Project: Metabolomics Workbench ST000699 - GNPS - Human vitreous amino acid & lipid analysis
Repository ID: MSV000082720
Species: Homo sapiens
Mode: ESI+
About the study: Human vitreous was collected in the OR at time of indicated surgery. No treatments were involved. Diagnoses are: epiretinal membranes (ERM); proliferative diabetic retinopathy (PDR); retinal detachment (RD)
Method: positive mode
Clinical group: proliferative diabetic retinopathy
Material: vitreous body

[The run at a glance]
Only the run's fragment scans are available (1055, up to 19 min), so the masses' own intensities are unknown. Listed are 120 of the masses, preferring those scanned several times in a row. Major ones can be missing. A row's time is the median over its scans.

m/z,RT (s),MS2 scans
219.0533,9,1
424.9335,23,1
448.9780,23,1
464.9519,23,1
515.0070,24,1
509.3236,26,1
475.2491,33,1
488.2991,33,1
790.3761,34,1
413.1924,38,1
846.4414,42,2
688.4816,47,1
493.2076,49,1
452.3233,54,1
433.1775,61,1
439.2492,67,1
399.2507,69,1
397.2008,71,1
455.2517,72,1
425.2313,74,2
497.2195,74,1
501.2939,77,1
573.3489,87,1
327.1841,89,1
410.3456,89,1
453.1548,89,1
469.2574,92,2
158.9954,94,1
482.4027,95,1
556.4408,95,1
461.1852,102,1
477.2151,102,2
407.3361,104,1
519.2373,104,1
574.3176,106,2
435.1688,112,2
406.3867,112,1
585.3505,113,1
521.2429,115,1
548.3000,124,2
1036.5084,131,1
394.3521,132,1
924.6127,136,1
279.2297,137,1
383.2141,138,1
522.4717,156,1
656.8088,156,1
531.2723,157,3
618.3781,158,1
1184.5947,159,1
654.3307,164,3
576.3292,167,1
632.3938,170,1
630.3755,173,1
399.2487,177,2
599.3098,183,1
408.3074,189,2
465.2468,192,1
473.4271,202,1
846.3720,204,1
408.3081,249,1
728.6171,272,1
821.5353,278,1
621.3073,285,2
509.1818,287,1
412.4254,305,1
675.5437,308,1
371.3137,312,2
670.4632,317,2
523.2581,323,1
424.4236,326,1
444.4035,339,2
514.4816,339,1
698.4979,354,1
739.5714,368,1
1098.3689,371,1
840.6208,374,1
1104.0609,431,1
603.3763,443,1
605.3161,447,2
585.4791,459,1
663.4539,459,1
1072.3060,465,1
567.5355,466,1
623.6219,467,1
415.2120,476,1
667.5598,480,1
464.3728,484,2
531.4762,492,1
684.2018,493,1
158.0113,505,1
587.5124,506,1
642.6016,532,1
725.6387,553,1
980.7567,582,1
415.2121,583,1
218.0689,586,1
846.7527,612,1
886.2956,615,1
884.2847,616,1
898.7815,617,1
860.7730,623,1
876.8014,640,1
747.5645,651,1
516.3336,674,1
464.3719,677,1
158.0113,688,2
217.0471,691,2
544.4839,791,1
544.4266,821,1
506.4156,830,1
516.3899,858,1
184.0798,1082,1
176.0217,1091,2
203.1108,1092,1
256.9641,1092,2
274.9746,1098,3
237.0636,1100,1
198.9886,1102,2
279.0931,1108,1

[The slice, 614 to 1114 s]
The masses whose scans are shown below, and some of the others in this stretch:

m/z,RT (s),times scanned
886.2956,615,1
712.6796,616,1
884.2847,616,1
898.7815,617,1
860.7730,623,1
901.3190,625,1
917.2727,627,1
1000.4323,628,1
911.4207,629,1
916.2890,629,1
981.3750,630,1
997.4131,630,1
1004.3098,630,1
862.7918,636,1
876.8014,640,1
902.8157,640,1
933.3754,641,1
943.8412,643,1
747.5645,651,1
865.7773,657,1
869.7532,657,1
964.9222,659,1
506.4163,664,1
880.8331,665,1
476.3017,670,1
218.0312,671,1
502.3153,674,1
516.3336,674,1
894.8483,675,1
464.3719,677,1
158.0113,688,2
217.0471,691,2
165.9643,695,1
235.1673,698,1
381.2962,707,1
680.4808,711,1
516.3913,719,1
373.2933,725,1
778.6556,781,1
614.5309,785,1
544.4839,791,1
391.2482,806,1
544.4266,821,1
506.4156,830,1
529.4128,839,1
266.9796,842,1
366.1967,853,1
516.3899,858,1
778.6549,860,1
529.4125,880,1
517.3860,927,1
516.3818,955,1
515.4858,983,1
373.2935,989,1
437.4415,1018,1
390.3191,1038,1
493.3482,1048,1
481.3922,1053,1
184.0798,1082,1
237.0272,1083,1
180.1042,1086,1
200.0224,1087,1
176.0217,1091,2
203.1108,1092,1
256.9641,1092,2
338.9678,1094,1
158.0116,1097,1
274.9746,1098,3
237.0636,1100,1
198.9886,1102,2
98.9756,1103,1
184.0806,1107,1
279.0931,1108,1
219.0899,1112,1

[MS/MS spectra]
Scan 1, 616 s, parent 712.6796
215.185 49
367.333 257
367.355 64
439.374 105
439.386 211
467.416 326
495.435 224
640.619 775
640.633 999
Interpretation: Best ion formula, uncertain: C44H90NO5+.
Assigned peaks:
640.619 C44H80O2+•
367.355 C24H47O2+

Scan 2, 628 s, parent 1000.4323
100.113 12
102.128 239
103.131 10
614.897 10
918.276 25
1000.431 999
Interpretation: Fragments with one fitting formula: 102.128 C6H16N+, 100.113 C6H14N+.

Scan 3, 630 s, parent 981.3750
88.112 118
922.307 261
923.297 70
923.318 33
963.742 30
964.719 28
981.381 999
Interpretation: Precursor loses C3H9N to 922.307. Fragments with one fitting formula: 88.112 C5H14N+.

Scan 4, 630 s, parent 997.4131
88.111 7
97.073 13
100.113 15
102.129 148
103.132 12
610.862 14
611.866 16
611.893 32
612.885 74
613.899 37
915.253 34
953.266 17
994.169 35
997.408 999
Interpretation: Fragments with one fitting formula: 102.129 C6H16N+, 100.113 C6H14N+.

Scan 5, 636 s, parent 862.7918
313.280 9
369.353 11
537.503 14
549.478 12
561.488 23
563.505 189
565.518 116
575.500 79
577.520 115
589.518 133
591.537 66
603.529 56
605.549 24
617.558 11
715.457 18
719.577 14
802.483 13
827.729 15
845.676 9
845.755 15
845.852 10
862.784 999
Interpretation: Best ion formula, uncertain: C54H104NO6+.
Assigned peaks:
862.784 C54H104NO6+ (precursor)
845.755 C54H101O6+ loss of NH3
605.549 C39H73O4+
591.537 C38H71O4+
589.518 C38H69O4+
577.520 C37H69O4+
575.500 C37H67O4+
565.518 C36H69O4+
563.505 C36H67O4+
561.488 C36H65O4+
369.353 C27H45+

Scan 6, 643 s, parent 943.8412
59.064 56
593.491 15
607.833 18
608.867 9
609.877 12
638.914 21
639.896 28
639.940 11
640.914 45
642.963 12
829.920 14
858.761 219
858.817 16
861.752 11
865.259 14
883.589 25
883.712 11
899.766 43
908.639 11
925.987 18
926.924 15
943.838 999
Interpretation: Best ion formula, uncertain: C59H111N2O6+. This ion alone may not settle the call.
Assigned peaks:
943.838 C59H111N2O6+ (precursor)
858.761 C54H100NO6+ loss of C5H11N
593.491 C35H65N2O5+

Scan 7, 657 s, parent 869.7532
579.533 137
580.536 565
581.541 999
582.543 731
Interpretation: Best ion formula, uncertain: C54H102NaO6+. This ion alone may not settle the call.

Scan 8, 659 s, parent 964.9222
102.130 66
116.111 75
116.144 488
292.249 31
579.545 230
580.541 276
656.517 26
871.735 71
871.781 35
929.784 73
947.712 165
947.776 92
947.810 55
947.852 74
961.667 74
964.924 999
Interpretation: Best ion formula, uncertain: C61H122NO6+. A better scan would help confirm this.

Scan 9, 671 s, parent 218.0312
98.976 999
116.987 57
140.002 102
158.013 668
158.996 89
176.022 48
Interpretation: Probably not a sample metabolite as such: calcium adduct ion, CaC6H12NO5+.

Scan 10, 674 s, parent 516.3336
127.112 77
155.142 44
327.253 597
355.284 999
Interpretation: Candidate ion formulas, none certain: C27H50NO6S+, score 0.25; C30H46NO6+, score 0.13.

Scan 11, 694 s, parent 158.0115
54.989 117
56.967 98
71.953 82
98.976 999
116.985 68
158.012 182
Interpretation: Reads as inorganic or metal-containing ion.

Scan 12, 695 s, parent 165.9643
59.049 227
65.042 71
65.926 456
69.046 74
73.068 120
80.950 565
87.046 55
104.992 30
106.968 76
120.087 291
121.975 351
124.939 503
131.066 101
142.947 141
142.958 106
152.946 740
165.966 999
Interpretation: Reads as inorganic or metal-containing ion.

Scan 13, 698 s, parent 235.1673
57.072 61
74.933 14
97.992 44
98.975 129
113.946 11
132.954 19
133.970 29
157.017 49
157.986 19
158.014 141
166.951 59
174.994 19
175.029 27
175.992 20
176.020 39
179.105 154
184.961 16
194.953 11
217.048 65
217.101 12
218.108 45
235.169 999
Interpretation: Best ion formula, uncertain: C15H23O2+. This spectrum alone may not be enough to confirm it.

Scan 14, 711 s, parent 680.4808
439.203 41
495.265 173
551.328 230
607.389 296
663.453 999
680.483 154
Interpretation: [M+NH4]+ of C42H63O4P; probably Tris(2,4-di-tert-butylphenyl)phosphate, CC(C)(C)c1ccc(OP(=O)(Oc2ccc(C(C)(C)C)cc2C(C)(C)C)Oc2ccc(C(C)(C)C)cc2C(C)(C)C)c(C(C)(C)C)c1 or a near isomer. Likely class: Organic phosphoric acids and derivatives.
Possible structures for C42H63O4P [M+NH4]+ (probability):
Tris(2,4-di-tert-butylphenyl)phosphate, CC(C)(C)c1ccc(OP(=O)(Oc2ccc(C(C)(C)C)cc2C(C)(C)C)Oc2ccc(C(C)(C)C)cc2C(C)(C)C)c(C(C)(C)C)c1 0.36
tris(3,5-ditert-butylphenyl) phosphate, CC(C)(C)c1cc(OP(=O)(Oc2cc(C(C)(C)C)cc(C(C)(C)C)c2)Oc2cc(C(C)(C)C)cc(C(C)(C)C)c2)cc(C(C)(C)C)c1 0.04
other 0.60
Assigned peaks:
680.483 C42H67NO4P+ (precursor)
663.453 C42H64O4P+ loss of NH3
607.389 C38H56O4P+ loss of C4H11N
551.328 C34H48O4P+
495.265 C30H40O4P+
439.203 C26H32O4P+

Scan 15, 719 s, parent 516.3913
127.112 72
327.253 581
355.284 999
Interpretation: Candidate ion formulas, none certain: C28H54NO7+, score 0.28.

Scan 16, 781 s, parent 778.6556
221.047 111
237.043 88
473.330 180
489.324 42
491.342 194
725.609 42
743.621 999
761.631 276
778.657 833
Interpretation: Precursor loses NH3 to 761.631, H2O + NH3 to 743.621.

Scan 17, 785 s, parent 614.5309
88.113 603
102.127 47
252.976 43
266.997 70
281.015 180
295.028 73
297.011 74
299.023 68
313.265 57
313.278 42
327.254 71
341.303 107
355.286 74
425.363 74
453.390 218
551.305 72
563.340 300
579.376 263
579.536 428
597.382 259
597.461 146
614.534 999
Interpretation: Fragments with one fitting formula: 102.127 C6H16N+, 88.113 C5H14N+.

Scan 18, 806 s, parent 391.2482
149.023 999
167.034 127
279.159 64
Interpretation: Candidate ion formulas, none certain: C23H35O5+, score 0.66. If right, neutral C23H34O5, [M+H]+. Under C23H35O5+: peaks explained: 279.159 C16H23O4+, 167.034 C8H7O4+, 149.023 C8H5O3+.

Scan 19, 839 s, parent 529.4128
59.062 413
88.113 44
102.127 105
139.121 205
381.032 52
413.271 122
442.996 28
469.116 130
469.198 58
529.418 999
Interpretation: Fragments with one fitting formula: 102.127 C6H16N+, 88.113 C5H14N+.

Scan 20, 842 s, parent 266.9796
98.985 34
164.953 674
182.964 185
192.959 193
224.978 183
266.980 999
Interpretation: Reads as inorganic or metal-containing ion.

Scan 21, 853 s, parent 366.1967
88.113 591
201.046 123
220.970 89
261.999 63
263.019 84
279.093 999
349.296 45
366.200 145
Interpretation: Fragments with one fitting formula: 88.113 C5H14N+. Candidate ion formulas, none certain: C24H29ClN+, score 0.16.

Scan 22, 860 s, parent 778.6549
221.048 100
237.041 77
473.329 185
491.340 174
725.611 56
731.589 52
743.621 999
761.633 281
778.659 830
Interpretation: Precursor loses NH3 to 761.633, H2O + NH3 to 743.621.

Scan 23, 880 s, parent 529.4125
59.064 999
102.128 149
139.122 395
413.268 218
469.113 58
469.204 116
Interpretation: Fragments with one fitting formula: 139.122 C8H15N2+, 102.128 C6H16N+.

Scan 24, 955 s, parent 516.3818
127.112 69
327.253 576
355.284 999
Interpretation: Candidate ion formulas, none certain: C28H55NO5P+, score 0.12.

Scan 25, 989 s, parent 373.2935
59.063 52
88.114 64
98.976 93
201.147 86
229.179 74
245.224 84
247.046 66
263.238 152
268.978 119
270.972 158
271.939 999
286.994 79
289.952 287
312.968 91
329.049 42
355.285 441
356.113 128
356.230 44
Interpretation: Best ion formula, uncertain: C21H41O5+.

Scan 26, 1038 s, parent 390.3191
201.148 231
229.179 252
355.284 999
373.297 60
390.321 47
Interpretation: Best ion formula, uncertain: C21H44NO5+.
Assigned peaks:
390.321 C21H44NO5+ (precursor)
373.297 C21H41O5+ loss of NH3
355.284 C21H39O4+ loss of H2O + NH3
229.179 C13H25O3+
201.148 C11H21O3+

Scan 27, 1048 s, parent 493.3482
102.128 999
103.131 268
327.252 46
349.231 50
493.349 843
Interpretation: Fragments with one fitting formula: 102.128 C6H16N+. Candidate ion formulas, none certain: C24H49N2O8+, score 0.16.

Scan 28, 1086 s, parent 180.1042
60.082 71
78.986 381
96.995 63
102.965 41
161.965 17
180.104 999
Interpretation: Candidate ion formulas, none certain: C7H18NO2S+, score 0.17.

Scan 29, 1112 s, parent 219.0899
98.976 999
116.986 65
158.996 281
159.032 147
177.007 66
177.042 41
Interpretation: Reads as metal adduct ion.

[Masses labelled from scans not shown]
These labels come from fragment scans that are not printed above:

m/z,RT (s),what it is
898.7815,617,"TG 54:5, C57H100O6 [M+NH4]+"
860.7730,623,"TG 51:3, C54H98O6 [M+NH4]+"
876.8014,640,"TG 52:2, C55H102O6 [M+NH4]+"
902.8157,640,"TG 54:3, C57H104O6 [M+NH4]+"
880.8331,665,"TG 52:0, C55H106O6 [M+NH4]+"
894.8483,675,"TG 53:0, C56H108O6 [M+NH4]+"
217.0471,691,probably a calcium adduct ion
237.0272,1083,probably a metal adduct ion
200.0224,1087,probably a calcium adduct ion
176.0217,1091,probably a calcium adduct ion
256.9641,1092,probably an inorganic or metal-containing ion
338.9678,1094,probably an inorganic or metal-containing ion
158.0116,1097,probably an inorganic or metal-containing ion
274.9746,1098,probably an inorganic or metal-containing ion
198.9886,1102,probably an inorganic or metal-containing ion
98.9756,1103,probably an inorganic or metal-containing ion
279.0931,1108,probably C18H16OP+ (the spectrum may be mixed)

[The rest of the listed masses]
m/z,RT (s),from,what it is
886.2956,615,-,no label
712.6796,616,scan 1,tentatively C44H90NO5+
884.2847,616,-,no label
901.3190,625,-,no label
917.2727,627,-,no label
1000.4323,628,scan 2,no label
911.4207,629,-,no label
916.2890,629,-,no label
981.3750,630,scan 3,no label
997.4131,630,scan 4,no label
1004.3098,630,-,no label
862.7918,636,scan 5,tentatively C54H104NO6+
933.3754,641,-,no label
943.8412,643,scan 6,tentatively C59H111N2O6+
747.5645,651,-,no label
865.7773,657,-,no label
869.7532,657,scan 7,tentatively C54H102NaO6+
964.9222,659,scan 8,tentatively C61H122NO6+
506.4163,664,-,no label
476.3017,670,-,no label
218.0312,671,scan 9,probably a calcium adduct ion
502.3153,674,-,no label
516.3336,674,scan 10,no label
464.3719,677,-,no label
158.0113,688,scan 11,probably an inorganic or metal-containing ion
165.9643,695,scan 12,probably an inorganic or metal-containing ion
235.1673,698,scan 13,tentatively C15H23O2+
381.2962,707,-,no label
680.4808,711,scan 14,"likely Tris(2,4-di-tert-butylphenyl)phosphate or an isomer, C42H63O4P [M+NH4]+, usually a lab contaminant"
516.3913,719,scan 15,no label
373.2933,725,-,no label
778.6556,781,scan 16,no label
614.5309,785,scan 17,no label
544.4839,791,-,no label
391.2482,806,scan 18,no label
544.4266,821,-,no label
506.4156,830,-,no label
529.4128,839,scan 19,no label
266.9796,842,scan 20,probably an inorganic or metal-containing ion
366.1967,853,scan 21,no label
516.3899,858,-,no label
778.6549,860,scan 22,no label
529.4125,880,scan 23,no label
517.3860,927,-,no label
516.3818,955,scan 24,no label
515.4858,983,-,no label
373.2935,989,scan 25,tentatively C21H41O5+
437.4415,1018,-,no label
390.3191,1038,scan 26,tentatively C21H44NO5+
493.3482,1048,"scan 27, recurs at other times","no label (perhaps background, or a peak's tail)"
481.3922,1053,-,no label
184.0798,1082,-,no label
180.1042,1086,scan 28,no label
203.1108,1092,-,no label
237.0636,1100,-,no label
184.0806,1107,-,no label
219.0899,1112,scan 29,probably a metal adduct ion